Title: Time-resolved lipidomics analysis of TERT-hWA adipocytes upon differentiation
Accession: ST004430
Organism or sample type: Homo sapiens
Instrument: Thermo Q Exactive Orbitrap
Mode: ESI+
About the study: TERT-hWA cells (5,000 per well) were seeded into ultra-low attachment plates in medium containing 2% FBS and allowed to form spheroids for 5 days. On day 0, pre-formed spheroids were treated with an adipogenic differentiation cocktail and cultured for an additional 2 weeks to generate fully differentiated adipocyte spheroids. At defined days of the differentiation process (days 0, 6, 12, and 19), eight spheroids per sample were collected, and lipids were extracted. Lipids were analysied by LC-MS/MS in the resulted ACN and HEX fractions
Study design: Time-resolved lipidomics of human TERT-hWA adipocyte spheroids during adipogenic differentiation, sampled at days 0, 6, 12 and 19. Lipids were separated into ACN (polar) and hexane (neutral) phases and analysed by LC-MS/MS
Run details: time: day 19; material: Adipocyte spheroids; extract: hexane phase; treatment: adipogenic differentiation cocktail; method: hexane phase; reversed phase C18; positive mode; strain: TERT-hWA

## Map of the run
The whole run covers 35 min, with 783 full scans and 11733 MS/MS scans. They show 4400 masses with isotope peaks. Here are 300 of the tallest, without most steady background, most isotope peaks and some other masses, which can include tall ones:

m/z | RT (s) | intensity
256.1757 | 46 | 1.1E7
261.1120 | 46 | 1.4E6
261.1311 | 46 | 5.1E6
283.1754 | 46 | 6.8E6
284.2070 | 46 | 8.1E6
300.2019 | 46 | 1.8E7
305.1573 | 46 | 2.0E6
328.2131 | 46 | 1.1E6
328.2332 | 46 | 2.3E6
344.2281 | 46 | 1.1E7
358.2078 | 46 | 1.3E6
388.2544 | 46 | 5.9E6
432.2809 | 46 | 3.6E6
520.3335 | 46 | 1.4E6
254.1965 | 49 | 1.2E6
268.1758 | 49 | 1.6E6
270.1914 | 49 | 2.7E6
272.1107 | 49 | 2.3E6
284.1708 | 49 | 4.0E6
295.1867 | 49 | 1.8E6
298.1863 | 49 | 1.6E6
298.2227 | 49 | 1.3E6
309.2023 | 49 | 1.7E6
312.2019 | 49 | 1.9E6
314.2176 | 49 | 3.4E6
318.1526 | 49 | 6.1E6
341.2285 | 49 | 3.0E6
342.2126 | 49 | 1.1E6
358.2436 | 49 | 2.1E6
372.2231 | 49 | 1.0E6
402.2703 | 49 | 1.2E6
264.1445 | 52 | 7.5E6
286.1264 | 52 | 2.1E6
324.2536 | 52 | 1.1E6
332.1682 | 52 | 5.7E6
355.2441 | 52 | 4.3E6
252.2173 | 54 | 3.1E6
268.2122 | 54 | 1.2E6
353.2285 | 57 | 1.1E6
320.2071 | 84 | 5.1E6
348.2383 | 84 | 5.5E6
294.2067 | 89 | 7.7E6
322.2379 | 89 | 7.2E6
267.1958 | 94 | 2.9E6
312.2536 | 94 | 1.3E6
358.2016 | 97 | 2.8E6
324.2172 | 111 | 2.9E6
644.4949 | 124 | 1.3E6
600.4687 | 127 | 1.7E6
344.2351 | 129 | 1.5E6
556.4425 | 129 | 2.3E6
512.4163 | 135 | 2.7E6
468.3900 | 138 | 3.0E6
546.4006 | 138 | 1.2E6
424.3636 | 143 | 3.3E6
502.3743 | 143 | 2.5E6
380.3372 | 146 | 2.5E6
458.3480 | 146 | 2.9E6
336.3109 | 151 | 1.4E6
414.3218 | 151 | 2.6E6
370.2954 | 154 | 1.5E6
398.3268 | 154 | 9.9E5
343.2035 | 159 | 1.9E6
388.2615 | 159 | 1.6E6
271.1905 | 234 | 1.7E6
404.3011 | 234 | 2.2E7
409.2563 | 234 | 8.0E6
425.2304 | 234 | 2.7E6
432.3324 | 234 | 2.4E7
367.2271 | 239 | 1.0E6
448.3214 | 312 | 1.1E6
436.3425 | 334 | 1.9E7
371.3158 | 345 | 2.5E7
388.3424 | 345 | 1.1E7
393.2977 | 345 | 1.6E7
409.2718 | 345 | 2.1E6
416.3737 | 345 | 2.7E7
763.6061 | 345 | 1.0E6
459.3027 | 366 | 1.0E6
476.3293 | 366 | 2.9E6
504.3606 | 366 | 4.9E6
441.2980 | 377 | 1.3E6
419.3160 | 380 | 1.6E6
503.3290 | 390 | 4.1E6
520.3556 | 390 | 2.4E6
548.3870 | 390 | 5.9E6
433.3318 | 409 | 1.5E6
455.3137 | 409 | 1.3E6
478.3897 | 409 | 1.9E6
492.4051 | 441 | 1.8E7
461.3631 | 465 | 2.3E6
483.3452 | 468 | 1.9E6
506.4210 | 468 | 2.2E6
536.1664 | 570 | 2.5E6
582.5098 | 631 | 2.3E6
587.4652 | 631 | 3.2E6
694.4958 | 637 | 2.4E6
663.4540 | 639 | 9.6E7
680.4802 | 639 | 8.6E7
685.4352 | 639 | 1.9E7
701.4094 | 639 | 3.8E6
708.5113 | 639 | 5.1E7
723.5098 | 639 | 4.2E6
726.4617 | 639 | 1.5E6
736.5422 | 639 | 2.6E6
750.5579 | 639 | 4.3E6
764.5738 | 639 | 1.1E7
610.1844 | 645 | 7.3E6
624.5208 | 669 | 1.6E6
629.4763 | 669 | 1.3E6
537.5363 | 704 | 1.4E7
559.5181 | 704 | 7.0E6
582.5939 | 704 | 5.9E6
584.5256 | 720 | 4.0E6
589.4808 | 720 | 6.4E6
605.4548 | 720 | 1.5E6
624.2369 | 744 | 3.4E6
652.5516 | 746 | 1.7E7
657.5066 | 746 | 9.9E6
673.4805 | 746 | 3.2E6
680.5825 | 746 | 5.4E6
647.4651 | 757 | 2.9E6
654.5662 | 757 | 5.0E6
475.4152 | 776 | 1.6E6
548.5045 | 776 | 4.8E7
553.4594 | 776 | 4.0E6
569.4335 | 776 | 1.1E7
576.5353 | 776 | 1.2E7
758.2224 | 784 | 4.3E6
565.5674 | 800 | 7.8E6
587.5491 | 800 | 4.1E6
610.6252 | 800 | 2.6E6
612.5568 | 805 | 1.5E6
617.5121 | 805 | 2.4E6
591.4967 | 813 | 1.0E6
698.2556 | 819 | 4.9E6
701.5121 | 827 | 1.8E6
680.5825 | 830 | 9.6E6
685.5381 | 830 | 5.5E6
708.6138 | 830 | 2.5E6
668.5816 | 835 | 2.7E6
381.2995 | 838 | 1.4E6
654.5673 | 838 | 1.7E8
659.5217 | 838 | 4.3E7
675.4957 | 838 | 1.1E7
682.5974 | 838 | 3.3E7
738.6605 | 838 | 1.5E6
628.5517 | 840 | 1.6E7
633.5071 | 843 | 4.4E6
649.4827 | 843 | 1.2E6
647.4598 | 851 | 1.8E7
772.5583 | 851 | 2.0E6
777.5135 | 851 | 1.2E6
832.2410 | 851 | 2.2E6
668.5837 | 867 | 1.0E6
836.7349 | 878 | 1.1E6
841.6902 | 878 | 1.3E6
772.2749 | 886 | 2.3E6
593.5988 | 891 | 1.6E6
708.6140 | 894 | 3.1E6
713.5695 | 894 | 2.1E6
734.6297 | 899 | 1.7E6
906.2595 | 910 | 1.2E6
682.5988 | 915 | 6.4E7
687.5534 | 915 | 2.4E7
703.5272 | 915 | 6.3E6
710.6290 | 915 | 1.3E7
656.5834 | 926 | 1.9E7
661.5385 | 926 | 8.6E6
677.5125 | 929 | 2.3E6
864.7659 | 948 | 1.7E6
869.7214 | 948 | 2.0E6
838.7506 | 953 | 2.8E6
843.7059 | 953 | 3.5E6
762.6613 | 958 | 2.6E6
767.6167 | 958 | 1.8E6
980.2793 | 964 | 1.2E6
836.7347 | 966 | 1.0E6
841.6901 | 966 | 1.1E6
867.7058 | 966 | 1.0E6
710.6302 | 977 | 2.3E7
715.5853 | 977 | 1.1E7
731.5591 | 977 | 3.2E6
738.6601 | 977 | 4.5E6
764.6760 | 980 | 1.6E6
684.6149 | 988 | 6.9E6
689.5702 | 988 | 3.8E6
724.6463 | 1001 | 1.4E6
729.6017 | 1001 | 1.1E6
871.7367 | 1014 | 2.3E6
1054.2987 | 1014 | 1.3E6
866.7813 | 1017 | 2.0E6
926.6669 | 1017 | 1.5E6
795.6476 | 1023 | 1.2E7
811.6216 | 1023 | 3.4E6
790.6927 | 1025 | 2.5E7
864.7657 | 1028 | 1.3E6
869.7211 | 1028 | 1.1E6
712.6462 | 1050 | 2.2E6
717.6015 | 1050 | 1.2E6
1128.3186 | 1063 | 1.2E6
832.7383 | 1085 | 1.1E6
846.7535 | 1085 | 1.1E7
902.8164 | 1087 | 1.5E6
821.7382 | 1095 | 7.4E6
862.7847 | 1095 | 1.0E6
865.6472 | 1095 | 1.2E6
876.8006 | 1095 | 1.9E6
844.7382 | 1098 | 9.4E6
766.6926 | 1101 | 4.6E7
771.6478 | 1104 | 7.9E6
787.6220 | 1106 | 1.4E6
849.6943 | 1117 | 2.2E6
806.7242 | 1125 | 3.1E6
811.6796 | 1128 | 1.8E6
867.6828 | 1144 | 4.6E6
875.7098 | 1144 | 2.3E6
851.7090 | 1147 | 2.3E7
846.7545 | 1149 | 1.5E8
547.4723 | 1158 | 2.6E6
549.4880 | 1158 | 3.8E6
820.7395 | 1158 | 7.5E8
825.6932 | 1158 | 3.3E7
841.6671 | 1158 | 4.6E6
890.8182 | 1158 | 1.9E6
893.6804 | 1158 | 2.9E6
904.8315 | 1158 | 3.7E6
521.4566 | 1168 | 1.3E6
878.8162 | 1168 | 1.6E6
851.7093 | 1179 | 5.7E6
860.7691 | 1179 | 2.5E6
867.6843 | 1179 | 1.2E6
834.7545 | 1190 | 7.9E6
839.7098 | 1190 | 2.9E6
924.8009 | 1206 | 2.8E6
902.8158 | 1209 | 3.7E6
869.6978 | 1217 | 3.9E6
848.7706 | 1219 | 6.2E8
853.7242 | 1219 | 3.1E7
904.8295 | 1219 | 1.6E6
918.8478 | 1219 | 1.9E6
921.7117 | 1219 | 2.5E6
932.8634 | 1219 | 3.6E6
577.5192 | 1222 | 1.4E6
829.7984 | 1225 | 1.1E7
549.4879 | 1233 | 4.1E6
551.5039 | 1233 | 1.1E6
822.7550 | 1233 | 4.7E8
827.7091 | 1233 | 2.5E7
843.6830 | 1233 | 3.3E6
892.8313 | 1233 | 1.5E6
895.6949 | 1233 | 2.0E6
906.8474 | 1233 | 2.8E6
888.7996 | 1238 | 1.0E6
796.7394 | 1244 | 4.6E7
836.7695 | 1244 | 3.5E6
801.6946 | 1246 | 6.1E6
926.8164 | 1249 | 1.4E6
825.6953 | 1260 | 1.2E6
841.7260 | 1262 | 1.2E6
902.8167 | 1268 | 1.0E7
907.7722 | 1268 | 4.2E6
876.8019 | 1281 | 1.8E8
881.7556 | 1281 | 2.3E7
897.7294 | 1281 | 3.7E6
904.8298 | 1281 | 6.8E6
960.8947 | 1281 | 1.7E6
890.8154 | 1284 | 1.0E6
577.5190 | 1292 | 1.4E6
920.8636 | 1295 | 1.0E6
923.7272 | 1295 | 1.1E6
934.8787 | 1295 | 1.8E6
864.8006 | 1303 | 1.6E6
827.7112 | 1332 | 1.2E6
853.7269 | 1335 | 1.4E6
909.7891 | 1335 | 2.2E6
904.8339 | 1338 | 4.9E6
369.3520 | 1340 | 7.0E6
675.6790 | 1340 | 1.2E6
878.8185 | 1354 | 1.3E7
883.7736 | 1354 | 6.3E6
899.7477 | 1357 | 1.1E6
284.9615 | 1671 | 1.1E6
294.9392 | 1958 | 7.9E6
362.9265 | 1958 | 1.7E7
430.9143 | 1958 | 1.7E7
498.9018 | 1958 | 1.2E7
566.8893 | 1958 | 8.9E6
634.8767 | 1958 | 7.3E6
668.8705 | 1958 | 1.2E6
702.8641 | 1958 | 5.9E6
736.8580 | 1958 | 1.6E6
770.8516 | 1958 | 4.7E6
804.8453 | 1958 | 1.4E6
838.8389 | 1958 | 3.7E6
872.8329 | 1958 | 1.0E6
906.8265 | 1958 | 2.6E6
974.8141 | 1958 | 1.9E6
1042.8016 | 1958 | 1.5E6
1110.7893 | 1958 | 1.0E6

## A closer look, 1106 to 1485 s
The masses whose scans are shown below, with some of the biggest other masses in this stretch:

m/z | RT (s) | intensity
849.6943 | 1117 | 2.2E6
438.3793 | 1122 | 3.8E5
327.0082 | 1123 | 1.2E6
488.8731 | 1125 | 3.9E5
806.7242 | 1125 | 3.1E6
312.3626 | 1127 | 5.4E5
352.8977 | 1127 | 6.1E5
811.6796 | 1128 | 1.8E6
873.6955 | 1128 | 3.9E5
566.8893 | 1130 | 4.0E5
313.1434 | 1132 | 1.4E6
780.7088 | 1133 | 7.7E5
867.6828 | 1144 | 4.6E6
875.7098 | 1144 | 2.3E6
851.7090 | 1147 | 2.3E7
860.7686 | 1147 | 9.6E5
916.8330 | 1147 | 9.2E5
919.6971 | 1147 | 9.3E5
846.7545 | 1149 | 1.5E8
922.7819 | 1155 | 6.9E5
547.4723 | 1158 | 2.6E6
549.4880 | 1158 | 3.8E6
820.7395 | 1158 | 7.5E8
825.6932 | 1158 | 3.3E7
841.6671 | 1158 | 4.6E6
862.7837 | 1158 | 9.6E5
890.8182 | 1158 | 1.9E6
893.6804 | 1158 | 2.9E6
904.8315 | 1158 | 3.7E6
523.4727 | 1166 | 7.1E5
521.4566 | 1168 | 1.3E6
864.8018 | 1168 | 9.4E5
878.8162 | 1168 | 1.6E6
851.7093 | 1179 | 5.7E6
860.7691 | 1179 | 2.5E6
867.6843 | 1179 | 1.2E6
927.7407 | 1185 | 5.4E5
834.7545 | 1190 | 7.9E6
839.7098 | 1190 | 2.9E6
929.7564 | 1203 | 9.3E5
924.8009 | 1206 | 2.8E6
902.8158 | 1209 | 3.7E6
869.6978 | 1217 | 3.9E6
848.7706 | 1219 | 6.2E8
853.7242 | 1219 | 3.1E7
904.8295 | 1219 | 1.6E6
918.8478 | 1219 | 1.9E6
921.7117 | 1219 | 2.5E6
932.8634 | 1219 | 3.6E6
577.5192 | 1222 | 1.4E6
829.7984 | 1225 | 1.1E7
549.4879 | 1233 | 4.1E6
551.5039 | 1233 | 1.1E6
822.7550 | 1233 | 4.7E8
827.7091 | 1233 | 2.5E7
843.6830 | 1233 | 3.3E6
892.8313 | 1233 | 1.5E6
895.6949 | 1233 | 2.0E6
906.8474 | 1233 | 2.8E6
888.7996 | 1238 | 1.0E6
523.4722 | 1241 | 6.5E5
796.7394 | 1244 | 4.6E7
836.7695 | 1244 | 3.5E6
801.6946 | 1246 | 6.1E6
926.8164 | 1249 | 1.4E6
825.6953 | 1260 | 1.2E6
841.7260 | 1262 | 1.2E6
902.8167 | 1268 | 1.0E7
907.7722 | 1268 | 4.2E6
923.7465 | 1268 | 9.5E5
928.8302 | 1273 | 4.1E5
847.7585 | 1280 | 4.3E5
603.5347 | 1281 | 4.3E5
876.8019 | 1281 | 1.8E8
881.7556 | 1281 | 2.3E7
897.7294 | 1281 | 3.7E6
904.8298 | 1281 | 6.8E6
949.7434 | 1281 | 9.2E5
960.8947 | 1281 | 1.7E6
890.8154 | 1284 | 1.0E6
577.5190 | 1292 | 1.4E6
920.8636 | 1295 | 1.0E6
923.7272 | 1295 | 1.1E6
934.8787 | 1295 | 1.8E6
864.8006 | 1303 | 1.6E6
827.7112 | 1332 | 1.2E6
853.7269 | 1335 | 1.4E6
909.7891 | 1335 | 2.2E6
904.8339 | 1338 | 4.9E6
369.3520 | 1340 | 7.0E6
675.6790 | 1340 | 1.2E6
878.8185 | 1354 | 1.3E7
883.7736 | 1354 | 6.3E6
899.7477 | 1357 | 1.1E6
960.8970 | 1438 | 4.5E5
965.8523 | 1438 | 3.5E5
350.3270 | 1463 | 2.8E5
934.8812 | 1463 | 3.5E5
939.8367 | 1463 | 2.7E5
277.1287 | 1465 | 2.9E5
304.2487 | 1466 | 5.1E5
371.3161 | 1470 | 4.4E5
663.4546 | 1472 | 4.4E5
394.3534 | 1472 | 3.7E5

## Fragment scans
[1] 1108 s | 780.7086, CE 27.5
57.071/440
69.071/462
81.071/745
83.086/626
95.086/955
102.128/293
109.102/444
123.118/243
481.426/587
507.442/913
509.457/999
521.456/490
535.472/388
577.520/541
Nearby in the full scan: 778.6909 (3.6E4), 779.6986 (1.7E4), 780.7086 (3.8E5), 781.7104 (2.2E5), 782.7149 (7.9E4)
The ion is C48H94NO6+. (p = 1.00).
Assigned peaks: 57.071: C4H9+ | 69.071: C5H9+ | 81.071: C6H9+ | 83.086: C6H11+ | 95.086: C7H11+ | 109.102: C8H13+ | 123.118: C9H15+ | 481.426: C30H57O4+ | 507.442: C32H59O4+ | 509.457: C32H61O4+ | 577.520: C37H69O4+

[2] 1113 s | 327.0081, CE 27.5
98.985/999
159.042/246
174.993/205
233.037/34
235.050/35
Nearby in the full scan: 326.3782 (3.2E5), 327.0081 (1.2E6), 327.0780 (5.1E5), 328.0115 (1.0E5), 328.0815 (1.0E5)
Best ion formula, uncertain: C9H19Cl3O4P+.

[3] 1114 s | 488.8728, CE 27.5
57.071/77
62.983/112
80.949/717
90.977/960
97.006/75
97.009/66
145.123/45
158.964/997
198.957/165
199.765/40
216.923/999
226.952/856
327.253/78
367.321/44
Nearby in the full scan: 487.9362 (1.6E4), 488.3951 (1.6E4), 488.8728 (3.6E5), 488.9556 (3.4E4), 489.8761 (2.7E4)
Likely inorganic or metal-containing ion. (p = 0.80)

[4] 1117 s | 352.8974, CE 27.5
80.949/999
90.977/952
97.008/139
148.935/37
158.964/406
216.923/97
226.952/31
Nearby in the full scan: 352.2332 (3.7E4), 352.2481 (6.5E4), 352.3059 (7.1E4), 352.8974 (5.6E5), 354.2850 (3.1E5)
Likely inorganic or metal-containing ion. (p = 0.80)

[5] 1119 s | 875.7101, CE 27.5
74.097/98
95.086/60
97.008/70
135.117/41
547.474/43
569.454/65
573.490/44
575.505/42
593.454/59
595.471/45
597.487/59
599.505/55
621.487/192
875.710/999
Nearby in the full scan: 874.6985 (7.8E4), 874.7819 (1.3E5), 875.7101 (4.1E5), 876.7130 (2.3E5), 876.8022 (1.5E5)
C55H96NaO6+; most likely C55H96O6 as [M+Na]+. No structure assigned. This scan alone may not settle the call. (p = 0.91).
Assigned peaks: 95.086: C7H11+ | 135.117: C10H15+ | 547.474: C35H63O4+ | 595.471: C37H64NaO4+ | 597.487: C37H66NaO4+ | 621.487: C39H66NaO4+ | 875.710: C55H96NaO6+ (precursor)

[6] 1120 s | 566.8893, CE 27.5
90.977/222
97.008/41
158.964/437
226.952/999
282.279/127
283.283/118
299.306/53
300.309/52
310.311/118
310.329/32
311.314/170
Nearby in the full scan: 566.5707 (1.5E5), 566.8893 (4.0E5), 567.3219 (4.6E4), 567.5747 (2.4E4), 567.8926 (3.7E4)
Likely salt cluster ion. (p = 0.82)

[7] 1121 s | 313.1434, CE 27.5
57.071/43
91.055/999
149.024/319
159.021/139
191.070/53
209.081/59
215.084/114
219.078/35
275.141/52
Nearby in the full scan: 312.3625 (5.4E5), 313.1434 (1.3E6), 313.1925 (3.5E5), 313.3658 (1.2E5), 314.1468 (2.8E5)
[M+H]+ of C19H20O4; probably Benzyl butyl phthalate, CCCCOC(=O)c1ccccc1C(=O)OCc1ccccc1 or a near isomer. (p = 0.83).
Assigned peaks: 57.071: C4H9+ | 91.055: C7H7+ | 149.024: C8H5O3+ (loss of C11H16O) | 191.070: C11H11O3+ (loss of C8H10O) | 209.081: C11H13O4+ (loss of C8H8)

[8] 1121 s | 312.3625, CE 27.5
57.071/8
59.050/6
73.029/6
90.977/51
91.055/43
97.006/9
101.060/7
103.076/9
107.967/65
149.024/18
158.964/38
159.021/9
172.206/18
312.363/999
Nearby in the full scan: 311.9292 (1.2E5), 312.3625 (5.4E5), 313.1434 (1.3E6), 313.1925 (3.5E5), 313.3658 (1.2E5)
Best ion formula, uncertain: C21H46N+. This spectrum alone may not be enough to confirm it.

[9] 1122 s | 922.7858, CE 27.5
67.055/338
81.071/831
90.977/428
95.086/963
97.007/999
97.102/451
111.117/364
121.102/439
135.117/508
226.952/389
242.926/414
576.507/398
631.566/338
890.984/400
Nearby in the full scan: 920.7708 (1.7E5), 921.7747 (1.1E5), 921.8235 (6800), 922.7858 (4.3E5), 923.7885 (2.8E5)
Best ion formula, uncertain: C59H104NO6+.

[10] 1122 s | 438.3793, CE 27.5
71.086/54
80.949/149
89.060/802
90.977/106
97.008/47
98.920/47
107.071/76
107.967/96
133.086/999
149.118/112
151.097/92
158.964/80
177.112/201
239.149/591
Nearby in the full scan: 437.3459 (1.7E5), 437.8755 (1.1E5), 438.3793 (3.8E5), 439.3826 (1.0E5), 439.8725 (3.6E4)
C23H52NO6+; most likely C23H48O6 as [M+NH4]+. No structure assigned. (p = 0.87).
Assigned peaks: 71.086: C5H11+ | 107.071: C4H11O3+ | 149.118: C7H17O3+ | 151.097: C6H15O4+ | 239.149: C10H23O6+ (loss of C13H29N)
Candidates for C23H48O6 [M+NH4]+, with the chance of each: 2-[2-[2-[2-(2-tridecoxyethoxy)ethoxy]ethoxy]ethoxy]ethanol, CCCCCCCCCCCCCOCCOCCOCCOCCOCCO 0.13 | CCCCCCCCCCCC(C)OCCOCCOCCOCCOCCO (in silico) 0.08 | CCCCCCCC(CCCCC)OCCOCCOCCOCCOCCO 0.03 | other 0.76

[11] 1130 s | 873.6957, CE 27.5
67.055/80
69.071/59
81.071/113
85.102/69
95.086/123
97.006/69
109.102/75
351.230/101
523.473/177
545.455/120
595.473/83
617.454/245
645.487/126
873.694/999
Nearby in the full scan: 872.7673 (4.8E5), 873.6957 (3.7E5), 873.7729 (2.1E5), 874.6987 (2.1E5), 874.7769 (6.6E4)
The ion is C55H94NaO6+. (p = 0.96).
Assigned peaks: 67.055: C5H7+ | 69.071: C5H9+ | 81.071: C6H9+ | 85.102: C6H13+ | 95.086: C7H11+ | 109.102: C8H13+ | 351.230: C22H32NaO2+ | 545.455: C33H62NaO4+ | 645.487: C41H66NaO4+ | 873.694: C55H94NaO6+ (precursor)

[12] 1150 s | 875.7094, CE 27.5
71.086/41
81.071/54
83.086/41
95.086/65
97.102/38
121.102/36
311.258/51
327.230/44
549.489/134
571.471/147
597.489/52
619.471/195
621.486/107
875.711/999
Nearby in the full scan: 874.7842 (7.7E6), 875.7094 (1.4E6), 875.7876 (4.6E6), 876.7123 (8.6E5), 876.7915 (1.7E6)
C55H96NaO6+; most likely C55H96O6 as [M+Na]+. No structure assigned. (p = 0.95). Class: Glycerolipids.
Assigned peaks: 71.086: C5H11+ | 81.071: C6H9+ | 83.086: C6H11+ | 95.086: C7H11+ | 97.102: C7H13+ | 121.102: C9H13+ | 311.258: C19H35O3+ | 327.230: C20H32NaO2+ | 571.471: C35H64NaO4+ | 619.471: C39H64NaO4+ | 621.486: C39H66NaO4+ | 875.711: C55H96NaO6+ (precursor)

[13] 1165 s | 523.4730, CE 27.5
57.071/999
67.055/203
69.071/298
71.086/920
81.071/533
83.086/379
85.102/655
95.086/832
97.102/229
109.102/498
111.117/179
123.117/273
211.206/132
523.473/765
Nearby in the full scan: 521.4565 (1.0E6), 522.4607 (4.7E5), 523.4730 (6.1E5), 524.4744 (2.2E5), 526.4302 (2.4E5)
The ion is C33H63O4+. (p = 1.00).
Assigned peaks: 57.071: C4H9+ | 67.055: C5H7+ | 69.071: C5H9+ | 71.086: C5H11+ | 81.071: C6H9+ | 83.086: C6H11+ | 85.102: C6H13+ | 95.086: C7H11+ | 97.102: C7H13+ | 109.102: C8H13+ | 111.117: C8H15+ | 123.117: C9H15+ | 211.206: C14H27O+ | 523.473: C33H63O4+ (precursor)

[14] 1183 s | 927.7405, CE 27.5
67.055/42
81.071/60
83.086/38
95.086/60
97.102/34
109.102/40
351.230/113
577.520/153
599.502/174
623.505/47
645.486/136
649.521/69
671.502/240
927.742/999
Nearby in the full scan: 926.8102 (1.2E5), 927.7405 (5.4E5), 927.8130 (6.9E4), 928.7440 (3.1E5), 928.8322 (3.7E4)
Best ion formula, uncertain: C59H100NaO6+.
Assigned peaks: 67.055: C5H7+ | 81.071: C6H9+ | 83.086: C6H11+ | 95.086: C7H11+ | 97.102: C7H13+ | 109.102: C8H13+ | 351.230: C22H32NaO2+ | 599.502: C37H68NaO4+ | 645.486: C41H66NaO4+ | 671.502: C43H68NaO4+ | 927.742: C59H100NaO6+ (precursor)

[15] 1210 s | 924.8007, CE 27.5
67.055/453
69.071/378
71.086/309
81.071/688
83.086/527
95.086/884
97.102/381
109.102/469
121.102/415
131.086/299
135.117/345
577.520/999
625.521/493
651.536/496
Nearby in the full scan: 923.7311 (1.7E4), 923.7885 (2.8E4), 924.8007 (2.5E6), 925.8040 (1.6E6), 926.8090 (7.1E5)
Best ion formula, uncertain: C59H106NO6+.
Assigned peaks: 67.055: C5H7+ | 69.071: C5H9+ | 71.086: C5H11+ | 81.071: C6H9+ | 83.086: C6H11+ | 95.086: C7H11+ | 97.102: C7H13+ | 109.102: C8H13+ | 121.102: C9H13+ | 131.086: C10H11+ | 135.117: C10H15+ | 577.520: C37H69O4+ | 625.521: C41H69O4+ | 651.536: C43H71O4+

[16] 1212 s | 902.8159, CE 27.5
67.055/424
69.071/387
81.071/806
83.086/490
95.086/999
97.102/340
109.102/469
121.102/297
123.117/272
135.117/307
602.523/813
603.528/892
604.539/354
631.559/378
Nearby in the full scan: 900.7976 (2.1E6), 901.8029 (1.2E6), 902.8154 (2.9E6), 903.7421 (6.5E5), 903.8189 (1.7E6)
The ion is C57H108NO6+. (p = 1.00). Class: Glycerolipids.
Assigned peaks: 67.055: C5H7+ | 69.071: C5H9+ | 81.071: C6H9+ | 83.086: C6H11+ | 95.086: C7H11+ | 97.102: C7H13+ | 109.102: C8H13+ | 121.102: C9H13+ | 123.117: C9H15+ | 135.117: C10H15+

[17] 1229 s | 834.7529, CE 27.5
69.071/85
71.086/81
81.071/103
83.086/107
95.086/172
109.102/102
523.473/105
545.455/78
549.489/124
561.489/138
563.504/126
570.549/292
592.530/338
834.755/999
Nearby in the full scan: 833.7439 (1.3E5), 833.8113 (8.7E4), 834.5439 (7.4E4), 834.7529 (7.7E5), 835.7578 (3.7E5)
The ion is C52H100NO6+. (p = 0.97).
Assigned peaks: 69.071: C5H9+ | 71.086: C5H11+ | 81.071: C6H9+ | 83.086: C6H11+ | 95.086: C7H11+ | 109.102: C8H13+ | 523.473: C33H63O4+ | 549.489: C35H65O4+ | 561.489: C36H65O4+ | 563.504: C36H67O4+ | 570.549: C35H72NO4+ | 592.530: C37H70NO4+ | 834.755: C52H100NO6+ (precursor)

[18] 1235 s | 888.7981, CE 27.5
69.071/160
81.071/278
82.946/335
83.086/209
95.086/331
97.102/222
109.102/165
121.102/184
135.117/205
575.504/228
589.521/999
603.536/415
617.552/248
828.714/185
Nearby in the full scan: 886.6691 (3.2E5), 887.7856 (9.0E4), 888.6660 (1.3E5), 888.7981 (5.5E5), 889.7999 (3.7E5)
C56H106NO6+; most likely C56H102O6 as [M+NH4]+. No structure assigned. (p = 0.98).
Assigned peaks: 69.071: C5H9+ | 81.071: C6H9+ | 83.086: C6H11+ | 95.086: C7H11+ | 97.102: C7H13+ | 109.102: C8H13+ | 121.102: C9H13+ | 135.117: C10H15+ | 575.504: C37H67O4+ | 589.521: C38H69O4+ | 603.536: C39H71O4+ | 617.552: C40H73O4+

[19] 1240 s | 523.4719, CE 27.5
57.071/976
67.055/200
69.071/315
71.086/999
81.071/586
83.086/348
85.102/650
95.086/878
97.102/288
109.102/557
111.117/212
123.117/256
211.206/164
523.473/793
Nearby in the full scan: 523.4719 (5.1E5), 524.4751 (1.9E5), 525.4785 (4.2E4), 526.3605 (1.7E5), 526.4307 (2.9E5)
The ion is C33H63O4+. (p = 1.00).
Assigned peaks: 57.071: C4H9+ | 67.055: C5H7+ | 69.071: C5H9+ | 71.086: C5H11+ | 81.071: C6H9+ | 83.086: C6H11+ | 85.102: C6H13+ | 95.086: C7H11+ | 97.102: C7H13+ | 109.102: C8H13+ | 111.117: C8H15+ | 123.117: C9H15+ | 211.206: C14H27O+ | 523.473: C33H63O4+ (precursor)

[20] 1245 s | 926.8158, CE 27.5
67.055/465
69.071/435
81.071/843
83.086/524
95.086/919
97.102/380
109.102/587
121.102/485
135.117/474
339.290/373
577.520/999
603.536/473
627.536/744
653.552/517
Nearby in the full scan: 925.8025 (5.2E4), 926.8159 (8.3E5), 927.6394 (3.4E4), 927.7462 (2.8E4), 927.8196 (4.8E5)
The ion is C59H108NO6+. (p = 1.00). Class: Glycerolipids.
Assigned peaks: 67.055: C5H7+ | 69.071: C5H9+ | 81.071: C6H9+ | 83.086: C6H11+ | 95.086: C7H11+ | 97.102: C7H13+ | 109.102: C8H13+ | 121.102: C9H13+ | 135.117: C10H15+ | 339.290: C21H39O3+ | 577.520: C37H69O4+ | 603.536: C39H71O4+ | 627.536: C41H71O4+ | 653.552: C43H73O4+

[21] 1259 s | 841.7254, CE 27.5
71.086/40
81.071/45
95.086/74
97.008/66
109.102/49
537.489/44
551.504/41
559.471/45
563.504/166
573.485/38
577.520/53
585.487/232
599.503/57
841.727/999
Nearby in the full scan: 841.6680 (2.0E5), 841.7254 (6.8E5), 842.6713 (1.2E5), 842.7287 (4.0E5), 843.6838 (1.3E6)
C52H98NaO6+; most likely C52H98O6 as [M+Na]+. No structure assigned. (p = 0.91). Class: Glycerolipids.
Assigned peaks: 71.086: C5H11+ | 81.071: C6H9+ | 95.086: C7H11+ | 109.102: C8H13+ | 551.504: C33H68NaO4+ | 559.471: C34H64NaO4+ | 585.487: C36H66NaO4+ | 599.503: C37H68NaO4+ | 841.727: C52H98NaO6+ (precursor)

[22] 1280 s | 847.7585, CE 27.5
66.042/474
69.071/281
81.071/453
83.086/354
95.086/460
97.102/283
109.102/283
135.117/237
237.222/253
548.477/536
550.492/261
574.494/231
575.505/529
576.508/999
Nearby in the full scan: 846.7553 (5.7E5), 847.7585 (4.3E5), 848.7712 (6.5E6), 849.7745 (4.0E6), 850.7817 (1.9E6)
The ion is C53H100NO6+. The selected precursor is its M+1 isotope peak. (p = 0.98)

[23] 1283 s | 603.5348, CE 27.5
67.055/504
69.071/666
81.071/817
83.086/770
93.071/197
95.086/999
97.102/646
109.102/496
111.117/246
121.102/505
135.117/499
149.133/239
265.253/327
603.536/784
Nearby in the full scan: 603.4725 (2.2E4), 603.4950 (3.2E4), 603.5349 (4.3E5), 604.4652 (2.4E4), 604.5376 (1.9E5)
The ion is C39H71O4+. (p = 1.00).
Assigned peaks: 67.055: C5H7+ | 69.071: C5H9+ | 81.071: C6H9+ | 83.086: C6H11+ | 93.071: C7H9+ | 95.086: C7H11+ | 97.102: C7H13+ | 109.102: C8H13+ | 111.117: C8H15+ | 121.102: C9H13+ | 135.117: C10H15+ | 149.133: C11H17+ | 265.253: C18H33O+ | 603.536: C39H71O4+ (precursor)

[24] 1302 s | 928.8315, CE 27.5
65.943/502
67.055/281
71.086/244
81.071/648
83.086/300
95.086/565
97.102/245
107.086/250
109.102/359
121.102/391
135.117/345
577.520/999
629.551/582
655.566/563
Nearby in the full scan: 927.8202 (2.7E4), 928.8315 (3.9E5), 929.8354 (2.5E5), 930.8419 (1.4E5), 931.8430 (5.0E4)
C59H110NO6+; most likely C59H106O6 as [M+NH4]+. No structure assigned. (p = 0.94).
Assigned peaks: 67.055: C5H7+ | 71.086: C5H11+ | 81.071: C6H9+ | 83.086: C6H11+ | 95.086: C7H11+ | 97.102: C7H13+ | 107.086: C8H11+ | 109.102: C8H13+ | 121.102: C9H13+ | 135.117: C10H15+ | 577.520: C37H69O4+ | 629.551: C41H73O4+

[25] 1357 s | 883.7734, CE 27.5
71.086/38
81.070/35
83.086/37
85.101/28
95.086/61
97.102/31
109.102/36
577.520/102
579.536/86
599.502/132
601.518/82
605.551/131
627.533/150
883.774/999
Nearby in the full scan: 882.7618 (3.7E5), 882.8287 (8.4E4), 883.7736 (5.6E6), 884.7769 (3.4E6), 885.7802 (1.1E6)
C55H104NaO6+; most likely C55H104O6 as [M+Na]+. No structure assigned. (p = 0.96).
Assigned peaks: 71.086: C5H11+ | 81.070: C6H9+ | 83.086: C6H11+ | 85.101: C6H13+ | 95.086: C7H11+ | 97.102: C7H13+ | 109.102: C8H13+ | 599.502: C37H68NaO4+ | 601.518: C37H70NaO4+ | 627.533: C39H72NaO4+ | 883.774: C55H104NaO6+ (precursor)

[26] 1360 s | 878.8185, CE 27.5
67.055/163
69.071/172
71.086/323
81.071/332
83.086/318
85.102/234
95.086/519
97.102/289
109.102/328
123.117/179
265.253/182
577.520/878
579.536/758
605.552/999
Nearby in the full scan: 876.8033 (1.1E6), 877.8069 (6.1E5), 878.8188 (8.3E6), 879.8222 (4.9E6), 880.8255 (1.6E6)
Comes out with scan 25, and together they fit one molecule, C55H104O6, as [M+Na]+ there and [M+NH4]+ here. Lipid: TG 52:1 (C55H104O6, [M+NH4]+). Sum composition; the individual chains are not resolved.
Assigned peaks: 67.055: C5H7+ | 69.071: C5H9+ | 71.086: C5H11+ | 81.071: C6H9+ | 83.086: C6H11+ | 85.102: C6H13+ | 95.086: C7H11+ | 97.102: C7H13+ | 109.102: C8H13+ | 123.117: C9H15+ | 265.253: C18H33O+ | 577.520: C37H69O4+ | 579.536: C37H71O4+ | 605.552: C39H73O4+

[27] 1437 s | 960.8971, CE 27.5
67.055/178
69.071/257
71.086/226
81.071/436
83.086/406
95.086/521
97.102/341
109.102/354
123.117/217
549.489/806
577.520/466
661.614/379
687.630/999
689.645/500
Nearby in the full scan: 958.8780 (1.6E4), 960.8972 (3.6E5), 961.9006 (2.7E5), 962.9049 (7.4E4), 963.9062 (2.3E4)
triacylglycerol; TG 58:2; C61H114O6; [M+NH4]+. Only the total of carbons and double bonds is known.
Assigned peaks: 67.055: C5H7+ | 69.071: C5H9+ | 71.086: C5H11+ | 81.071: C6H9+ | 83.086: C6H11+ | 95.086: C7H11+ | 97.102: C7H13+ | 109.102: C8H13+ | 123.117: C9H15+ | 549.489: C35H65O4+ | 577.520: C37H69O4+ | 661.614: C43H81O4+ | 687.630: C45H83O4+ | 689.645: C45H85O4+

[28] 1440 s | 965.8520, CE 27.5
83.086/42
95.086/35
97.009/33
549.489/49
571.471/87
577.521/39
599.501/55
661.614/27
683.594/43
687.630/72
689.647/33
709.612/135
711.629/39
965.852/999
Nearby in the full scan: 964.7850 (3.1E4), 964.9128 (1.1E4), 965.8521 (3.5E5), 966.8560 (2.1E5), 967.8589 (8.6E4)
Comes out with scan 27, and the two masses fit one molecule, C61H114O6, as [M+NH4]+ there and [M+Na]+ here. The ion is then C61H114NaO6+.
Assigned peaks: 83.086: C6H11+ | 95.086: C7H11+ | 571.471: C35H64NaO4+ | 709.612: C45H82NaO4+ | 711.629: C45H84NaO4+ | 965.852: C61H114NaO6+ (precursor)

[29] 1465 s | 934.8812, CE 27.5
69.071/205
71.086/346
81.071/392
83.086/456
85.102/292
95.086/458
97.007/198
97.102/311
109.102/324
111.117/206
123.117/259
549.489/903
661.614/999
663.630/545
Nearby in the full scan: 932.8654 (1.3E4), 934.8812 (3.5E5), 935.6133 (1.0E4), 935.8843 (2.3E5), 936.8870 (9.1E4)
triacylglycerol; TG 56:1; C59H112O6; [M+NH4]+. Sum composition; the individual chains are not resolved.
Assigned peaks: 69.071: C5H9+ | 71.086: C5H11+ | 81.071: C6H9+ | 83.086: C6H11+ | 85.102: C6H13+ | 95.086: C7H11+ | 97.102: C7H13+ | 109.102: C8H13+ | 111.117: C8H15+ | 123.117: C9H15+ | 549.489: C35H65O4+ | 661.614: C43H81O4+ | 663.630: C43H83O4+

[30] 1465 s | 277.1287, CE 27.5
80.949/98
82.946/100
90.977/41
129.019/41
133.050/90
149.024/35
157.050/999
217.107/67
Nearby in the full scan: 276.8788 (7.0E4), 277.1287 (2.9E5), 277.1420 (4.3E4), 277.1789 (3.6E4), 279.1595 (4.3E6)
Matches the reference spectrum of Triethyl citrate. Formula C12H20O7, ion [M+H]+, structure O=C(CC(O)(CC(=O)OCC)C(=O)OCC)OCC.
Assigned peaks: 129.019: C5H5O4+ (loss of C7H16O3) | 133.050: C5H9O4+ (loss of C7H12O3) | 157.050: C7H9O4+ (loss of C5H12O3)

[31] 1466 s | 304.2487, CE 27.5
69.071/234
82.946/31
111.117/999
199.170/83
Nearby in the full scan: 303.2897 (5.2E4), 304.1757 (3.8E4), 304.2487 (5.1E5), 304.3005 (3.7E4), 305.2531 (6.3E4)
The ion is C16H34NO4+. (p = 1.00).
Assigned peaks: 69.071: C5H9+ | 111.117: C8H15+ (loss of C8H19NO4) | 199.170: C12H23O2+ (loss of C4H11NO2)

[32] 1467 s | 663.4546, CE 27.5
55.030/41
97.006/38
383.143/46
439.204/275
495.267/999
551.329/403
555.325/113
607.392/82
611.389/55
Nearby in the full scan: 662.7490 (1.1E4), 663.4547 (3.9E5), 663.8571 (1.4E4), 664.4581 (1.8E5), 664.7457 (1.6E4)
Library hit: Tris(2,4-di-tert-butylphenyl)phosphate; C42H63O4P; [M+H]+; CC(C)(C)c1ccc(OP(=O)(Oc2ccc(C(C)(C)C)cc2C(C)(C)C)Oc2ccc(C(C)(C)C)cc2C(C)(C)C)c(C(C)(C)C)c1.
Assigned peaks: 383.143: C22H24O4P+ | 439.204: C26H32O4P+ | 495.267: C30H40O4P+ (loss of C12H24) | 551.329: C34H48O4P+ (loss of C8H16) | 607.392: C38H56O4P+ (loss of C4H8)

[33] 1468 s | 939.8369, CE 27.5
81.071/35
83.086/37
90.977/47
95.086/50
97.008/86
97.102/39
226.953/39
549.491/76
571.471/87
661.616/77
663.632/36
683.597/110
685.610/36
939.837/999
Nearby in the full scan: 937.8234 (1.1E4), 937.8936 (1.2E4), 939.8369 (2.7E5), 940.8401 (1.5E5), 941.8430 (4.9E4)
Elutes with scan 29, and together they fit one molecule, C59H112O6, as [M+NH4]+ there and [M+Na]+ here. So this ion is probably C59H112NaO6+.
Assigned peaks: 81.071: C6H9+ | 83.086: C6H11+ | 95.086: C7H11+ | 97.102: C7H13+ | 549.491: C35H65O4+ | 571.471: C35H64NaO4+ | 663.632: C43H83O4+ | 683.597: C43H80NaO4+ | 939.837: C59H112NaO6+ (precursor)

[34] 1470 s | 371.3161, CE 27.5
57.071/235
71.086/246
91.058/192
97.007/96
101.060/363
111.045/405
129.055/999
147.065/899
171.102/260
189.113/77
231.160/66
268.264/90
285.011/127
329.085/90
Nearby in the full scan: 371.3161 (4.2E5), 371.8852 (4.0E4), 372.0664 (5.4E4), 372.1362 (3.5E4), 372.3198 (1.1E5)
Tentative: Di(2-ethylhexyl) adipate (C22H42O4, [M+H]+), CCCCC(CC)COC(=O)CCCCC(=O)OCC(CC)CCCC, or a close isomer.
Assigned peaks: 57.071: C4H9+ | 71.086: C5H11+ | 101.060: C5H9O2+ | 111.045: C6H7O2+ | 129.055: C6H9O3+ | 147.065: C6H11O4+

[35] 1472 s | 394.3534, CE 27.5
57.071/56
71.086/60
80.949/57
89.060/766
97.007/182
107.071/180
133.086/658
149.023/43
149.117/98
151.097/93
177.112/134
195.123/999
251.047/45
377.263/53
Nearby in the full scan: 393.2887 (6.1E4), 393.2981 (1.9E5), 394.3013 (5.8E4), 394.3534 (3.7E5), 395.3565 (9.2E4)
C21H48NO5+; most likely C21H44O5 as [M+NH4]+. No structure assigned. (p = 0.95).
Assigned peaks: 57.071: C4H9+ | 71.086: C5H11+ | 107.071: C4H11O3+ | 149.117: C7H17O3+ | 151.097: C6H15O4+ | 195.123: C8H19O5+ (loss of C13H29N)
Candidates for C21H44O5 [M+NH4]+, with the chance of each: 2-[2-[2-(2-tridecoxyethoxy)ethoxy]ethoxy]ethanol, CCCCCCCCCCCCCOCCOCCOCCOCCO 0.13 | 2-[2-[2-(2-tridecan-7-yloxyethoxy)ethoxy]ethoxy]ethanol, CCCCCCC(CCCCCC)OCCOCCOCCOCCO 0.06 | CCCCCCCCCCCC(C)OCCOCCOCCOCCO (in silico) 0.04 | other 0.77

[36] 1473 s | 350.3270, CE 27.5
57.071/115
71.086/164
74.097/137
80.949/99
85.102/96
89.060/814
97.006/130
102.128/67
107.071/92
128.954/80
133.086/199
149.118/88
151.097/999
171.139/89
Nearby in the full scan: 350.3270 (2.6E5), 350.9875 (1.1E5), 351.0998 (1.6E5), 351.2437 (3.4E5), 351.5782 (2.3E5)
C19H44NO4+; most likely C19H40O4 as [M+NH4]+. No structure assigned. (p = 0.93). Class: Organooxygen compounds.
Assigned peaks: 57.071: C4H9+ | 71.086: C5H11+ | 85.102: C6H13+ | 107.071: C4H11O3+ | 149.118: C7H17O3+ | 151.097: C6H15O4+ (loss of C13H29N) | 171.139: C10H19O2+
Candidates for C19H40O4 [M+NH4]+, with the chance of each: 2-[2-(2-tridecoxyethoxy)ethoxy]ethanol, CCCCCCCCCCCCCOCCOCCOCCO 0.50 | 2-[2-(2-tridecan-2-yloxyethoxy)ethoxy]ethanol, CCCCCCCCCCCC(C)OCCOCCOCCO 0.07 | 2-[2-[2-(11-methyldodecoxy)ethoxy]ethoxy]ethanol, CC(C)CCCCCCCCCCOCCOCCOCCO 0.03 | other 0.40

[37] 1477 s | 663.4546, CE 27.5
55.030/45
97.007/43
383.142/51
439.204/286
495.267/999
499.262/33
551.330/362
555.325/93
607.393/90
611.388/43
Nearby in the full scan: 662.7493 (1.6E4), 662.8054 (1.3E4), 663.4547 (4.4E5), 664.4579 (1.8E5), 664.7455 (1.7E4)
Putatively Tris(2,4-di-tert-butylphenyl)phosphate (C42H63O4P, [M+H]+): CC(C)(C)c1ccc(OP(=O)(Oc2ccc(C(C)(C)C)cc2C(C)(C)C)Oc2ccc(C(C)(C)C)cc2C(C)(C)C)c(C(C)(C)C)c1.
Assigned peaks: 383.142: C22H24O4P+ | 439.204: C26H32O4P+ | 495.267: C30H40O4P+ (loss of C12H24) | 551.330: C34H48O4P+ (loss of C8H16) | 607.393: C38H56O4P+ (loss of C4H8)

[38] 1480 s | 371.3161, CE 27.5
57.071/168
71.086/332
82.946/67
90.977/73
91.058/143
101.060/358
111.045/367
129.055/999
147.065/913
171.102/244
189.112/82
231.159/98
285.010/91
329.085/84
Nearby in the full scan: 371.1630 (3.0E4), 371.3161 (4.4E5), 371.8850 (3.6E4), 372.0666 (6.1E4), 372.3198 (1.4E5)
C22H42O4, [M+H]+: Di(2-ethylhexyl) adipate or an isomer (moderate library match). CCCCC(CC)COC(=O)CCCCC(=O)OCC(CC)CCCC.
Assigned peaks: 57.071: C4H9+ | 71.086: C5H11+ | 101.060: C5H9O2+ | 111.045: C6H7O2+ | 129.055: C6H9O3+ | 147.065: C6H11O4+

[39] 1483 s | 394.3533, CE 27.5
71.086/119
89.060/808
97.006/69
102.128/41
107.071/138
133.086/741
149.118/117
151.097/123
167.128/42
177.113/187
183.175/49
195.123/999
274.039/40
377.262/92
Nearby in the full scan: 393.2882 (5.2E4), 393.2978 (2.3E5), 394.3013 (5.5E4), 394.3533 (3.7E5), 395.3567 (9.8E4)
C21H48NO5+; most likely C21H44O5 as [M+NH4]+. No structure assigned. (p = 0.95).
Assigned peaks: 71.086: C5H11+ | 107.071: C4H11O3+ | 149.118: C7H17O3+ | 151.097: C6H15O4+ | 183.175: C12H23O+ | 195.123: C8H19O5+ (loss of C13H29N)
Candidates for C21H44O5 [M+NH4]+, with the chance of each: 2-[2-[2-(2-tridecoxyethoxy)ethoxy]ethoxy]ethanol, CCCCCCCCCCCCCOCCOCCOCCOCCO 0.13 | 2-[2-[2-(2-tridecan-7-yloxyethoxy)ethoxy]ethoxy]ethanol, CCCCCCC(CCCCCC)OCCOCCOCCOCCO 0.06 | CCCCCCCCCCCC(C)OCCOCCOCCOCCO (in silico) 0.04 | other 0.77

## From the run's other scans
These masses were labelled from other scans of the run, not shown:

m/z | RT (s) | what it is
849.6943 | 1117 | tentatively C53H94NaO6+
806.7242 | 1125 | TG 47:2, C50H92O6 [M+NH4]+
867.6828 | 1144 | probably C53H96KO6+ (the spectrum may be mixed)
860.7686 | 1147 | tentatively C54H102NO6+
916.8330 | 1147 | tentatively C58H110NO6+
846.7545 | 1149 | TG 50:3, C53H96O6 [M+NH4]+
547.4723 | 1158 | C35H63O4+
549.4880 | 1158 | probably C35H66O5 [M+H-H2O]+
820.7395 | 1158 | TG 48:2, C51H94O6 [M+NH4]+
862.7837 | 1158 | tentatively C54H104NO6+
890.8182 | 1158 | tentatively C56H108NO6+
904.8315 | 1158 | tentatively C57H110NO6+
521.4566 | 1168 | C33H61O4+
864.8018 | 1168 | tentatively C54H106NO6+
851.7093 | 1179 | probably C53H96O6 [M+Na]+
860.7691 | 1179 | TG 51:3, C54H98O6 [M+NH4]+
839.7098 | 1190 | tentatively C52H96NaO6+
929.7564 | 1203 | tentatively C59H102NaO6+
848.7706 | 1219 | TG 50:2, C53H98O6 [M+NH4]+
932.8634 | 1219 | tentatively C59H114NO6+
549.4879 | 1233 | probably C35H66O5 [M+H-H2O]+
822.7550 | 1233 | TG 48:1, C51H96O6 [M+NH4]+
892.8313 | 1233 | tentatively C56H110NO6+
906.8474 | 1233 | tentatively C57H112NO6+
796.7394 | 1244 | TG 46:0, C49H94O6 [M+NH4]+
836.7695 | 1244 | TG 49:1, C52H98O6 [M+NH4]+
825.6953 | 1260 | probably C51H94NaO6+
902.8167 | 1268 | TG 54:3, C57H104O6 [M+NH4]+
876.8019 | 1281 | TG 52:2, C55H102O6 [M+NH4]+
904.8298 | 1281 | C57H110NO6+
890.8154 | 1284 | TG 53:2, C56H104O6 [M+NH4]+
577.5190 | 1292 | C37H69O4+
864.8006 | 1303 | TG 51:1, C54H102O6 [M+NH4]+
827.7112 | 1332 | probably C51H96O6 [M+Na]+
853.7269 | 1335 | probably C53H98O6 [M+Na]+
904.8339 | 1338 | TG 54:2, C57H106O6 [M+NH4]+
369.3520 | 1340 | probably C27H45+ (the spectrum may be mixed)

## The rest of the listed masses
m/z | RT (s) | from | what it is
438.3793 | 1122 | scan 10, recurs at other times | probably C23H48O6 [M+NH4]+ (perhaps background, or a peak's tail)
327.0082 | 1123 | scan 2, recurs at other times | tentatively C9H19Cl3O4P+ (perhaps background, or a peak's tail)
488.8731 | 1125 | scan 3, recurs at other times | probably an inorganic or metal-containing ion (perhaps background, or a peak's tail)
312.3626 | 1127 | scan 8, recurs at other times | tentatively C21H46N+ (perhaps background, or a peak's tail)
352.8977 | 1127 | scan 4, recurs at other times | probably an inorganic or metal-containing ion (perhaps background, or a peak's tail)
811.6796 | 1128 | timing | probably [M+Na]+ of the molecule that gives 806.7242 (TG 47:2)
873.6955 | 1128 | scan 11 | C55H94NaO6+
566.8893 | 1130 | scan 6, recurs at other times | probably a salt cluster ion (perhaps background, or a peak's tail)
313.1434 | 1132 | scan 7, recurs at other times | likely Benzyl butyl phthalate or an isomer, C19H20O4 [M+H]+, usually a lab contaminant (perhaps background, or a peak's tail)
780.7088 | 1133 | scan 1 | C48H94NO6+
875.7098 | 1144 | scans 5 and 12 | probably C55H96O6 [M+Na]+
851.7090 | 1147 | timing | probably [M+Na]+ of the molecule that gives 846.7545 (TG 50:3)
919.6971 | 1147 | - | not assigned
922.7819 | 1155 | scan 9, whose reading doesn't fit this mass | not assigned
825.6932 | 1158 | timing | probably [M+Na]+ of the molecule that gives 820.7395 (TG 48:2)
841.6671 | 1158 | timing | probably [M+K]+ of the molecule that gives 820.7395 (TG 48:2)
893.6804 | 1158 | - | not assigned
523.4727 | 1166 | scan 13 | C33H63O4+
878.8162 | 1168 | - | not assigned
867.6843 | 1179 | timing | probably [M+K]+ of the molecule that gives 851.7093 (C53H96O6)
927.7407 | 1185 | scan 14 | tentatively C59H100NaO6+
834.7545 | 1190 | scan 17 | C52H100NO6+
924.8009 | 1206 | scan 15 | tentatively C59H106NO6+
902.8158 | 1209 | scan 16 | C57H108NO6+
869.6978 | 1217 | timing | probably [M+K]+ of the molecule that gives 848.7706 (TG 50:2)
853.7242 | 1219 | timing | probably [M+Na]+ of the molecule that gives 848.7706 (TG 50:2)
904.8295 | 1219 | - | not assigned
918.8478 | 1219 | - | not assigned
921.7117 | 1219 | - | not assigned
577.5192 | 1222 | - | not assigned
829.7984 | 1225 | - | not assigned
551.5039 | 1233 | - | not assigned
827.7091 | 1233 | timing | probably [M+Na]+ of the molecule that gives 822.7550 (TG 48:1)
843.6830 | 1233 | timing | probably [M+K]+ of the molecule that gives 822.7550 (TG 48:1)
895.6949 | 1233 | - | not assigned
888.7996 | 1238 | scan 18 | probably C56H102O6 [M+NH4]+
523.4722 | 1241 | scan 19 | C33H63O4+
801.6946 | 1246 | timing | probably [M+Na]+ of the molecule that gives 796.7394 (TG 46:0)
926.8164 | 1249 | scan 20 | C59H108NO6+
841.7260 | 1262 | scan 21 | probably C52H98O6 [M+Na]+
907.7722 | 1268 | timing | probably [M+Na]+ of the molecule that gives 902.8167 (TG 54:3)
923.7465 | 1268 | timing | probably [M+K]+ of the molecule that gives 902.8167 (TG 54:3)
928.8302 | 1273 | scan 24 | probably C59H106O6 [M+NH4]+
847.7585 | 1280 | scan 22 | perhaps an isotope peak of C53H100NO6+
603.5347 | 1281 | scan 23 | C39H71O4+
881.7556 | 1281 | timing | probably [M+Na]+ of the molecule that gives 876.8019 (TG 52:2)
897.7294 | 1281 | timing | probably [M+K]+ of the molecule that gives 876.8019 (TG 52:2)
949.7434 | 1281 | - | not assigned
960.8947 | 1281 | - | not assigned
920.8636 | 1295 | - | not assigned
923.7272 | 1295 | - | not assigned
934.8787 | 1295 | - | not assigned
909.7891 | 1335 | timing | probably [M+Na]+ of the molecule that gives 904.8339 (TG 54:2)
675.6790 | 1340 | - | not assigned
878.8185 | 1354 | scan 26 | TG 52:1, C55H104O6 [M+NH4]+
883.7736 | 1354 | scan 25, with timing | probably [M+Na]+ of the molecule that gives 878.8185 (TG 52:1)
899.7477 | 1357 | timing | probably [M+K]+ of the molecule that gives 878.8185 (TG 52:1)
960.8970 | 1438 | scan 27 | TG 58:2, C61H114O6 [M+NH4]+
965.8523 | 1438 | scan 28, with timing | probably [M+Na]+ of the molecule that gives 960.8970 (TG 58:2)
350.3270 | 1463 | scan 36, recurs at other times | probably C19H40O4 [M+NH4]+ (perhaps background, or a peak's tail)
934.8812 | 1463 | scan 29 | TG 56:1, C59H112O6 [M+NH4]+
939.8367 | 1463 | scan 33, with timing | probably [M+Na]+ of the molecule that gives 934.8812 (TG 56:1)
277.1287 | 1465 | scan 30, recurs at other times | putatively Triethyl citrate, C12H20O7 [M+H]+, usually a lab contaminant (perhaps background, or a peak's tail)
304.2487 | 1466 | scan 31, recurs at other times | C16H34NO4+ (perhaps background, or a peak's tail)
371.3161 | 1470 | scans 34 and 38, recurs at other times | tentatively Di(2-ethylhexyl) adipate or an isomer, C22H42O4 [M+H]+, usually a lab contaminant (perhaps background, or a peak's tail)
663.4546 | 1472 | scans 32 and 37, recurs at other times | putatively Tris(2,4-di-tert-butylphenyl)phosphate, C42H63O4P [M+H]+, usually a lab contaminant (perhaps background, or a peak's tail)
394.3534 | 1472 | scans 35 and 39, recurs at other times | probably C21H44O5 [M+NH4]+ (perhaps background, or a peak's tail)

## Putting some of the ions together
- At 1125 s, 2 masses probably come from one molecule, TG 47:2 (C50H92O6): 806.7242 [M+NH4]+ and 811.6796 [M+Na]+.
- At 1149 s, 2 masses probably come from one molecule, TG 50:3 (C53H96O6): 846.7545 [M+NH4]+ and 851.7090 [M+Na]+.
- At 1158 s, 3 masses probably come from one molecule, TG 48:2 (C51H94O6): 820.7395 [M+NH4]+, 825.6932 [M+Na]+ and 841.6671 [M+K]+.
- At 1179 s, 2 masses probably come from one molecule, C53H96O6: 851.7093 [M+Na]+ and 867.6843 [M+K]+.
- At 1219 s, 3 masses probably come from one molecule, TG 50:2 (C53H98O6): 848.7706 [M+NH4]+, 853.7242 [M+Na]+ and 869.6978 [M+K]+.
- At 1233 s, 3 masses probably come from one molecule, TG 48:1 (C51H96O6): 822.7550 [M+NH4]+, 827.7091 [M+Na]+ and 843.6830 [M+K]+.
- At 1244 s, 2 masses probably come from one molecule, TG 46:0 (C49H94O6): 796.7394 [M+NH4]+ and 801.6946 [M+Na]+.
- At 1268 s, 3 masses probably come from one molecule, TG 54:3 (C57H104O6): 902.8167 [M+NH4]+, 907.7722 [M+Na]+ and 923.7465 [M+K]+.
- At 1281 s, 3 masses probably come from one molecule, TG 52:2 (C55H102O6): 876.8019 [M+NH4]+, 881.7556 [M+Na]+ and 897.7294 [M+K]+.
- At 1338 s, 2 masses probably come from one molecule, TG 54:2 (C57H106O6): 904.8339 [M+NH4]+ and 909.7891 [M+Na]+.
- At 1354 s, 3 masses probably come from one molecule, TG 52:1 (C55H104O6): 878.8185 [M+NH4]+, 883.7736 [M+Na]+ and 899.7477 [M+K]+.
- At 1438 s, 2 masses probably come from one molecule, TG 58:2 (C61H114O6): 960.8970 [M+NH4]+ and 965.8523 [M+Na]+.
- At 1463 s, 2 masses probably come from one molecule, TG 56:1 (C59H112O6): 934.8812 [M+NH4]+ and 939.8367 [M+Na]+.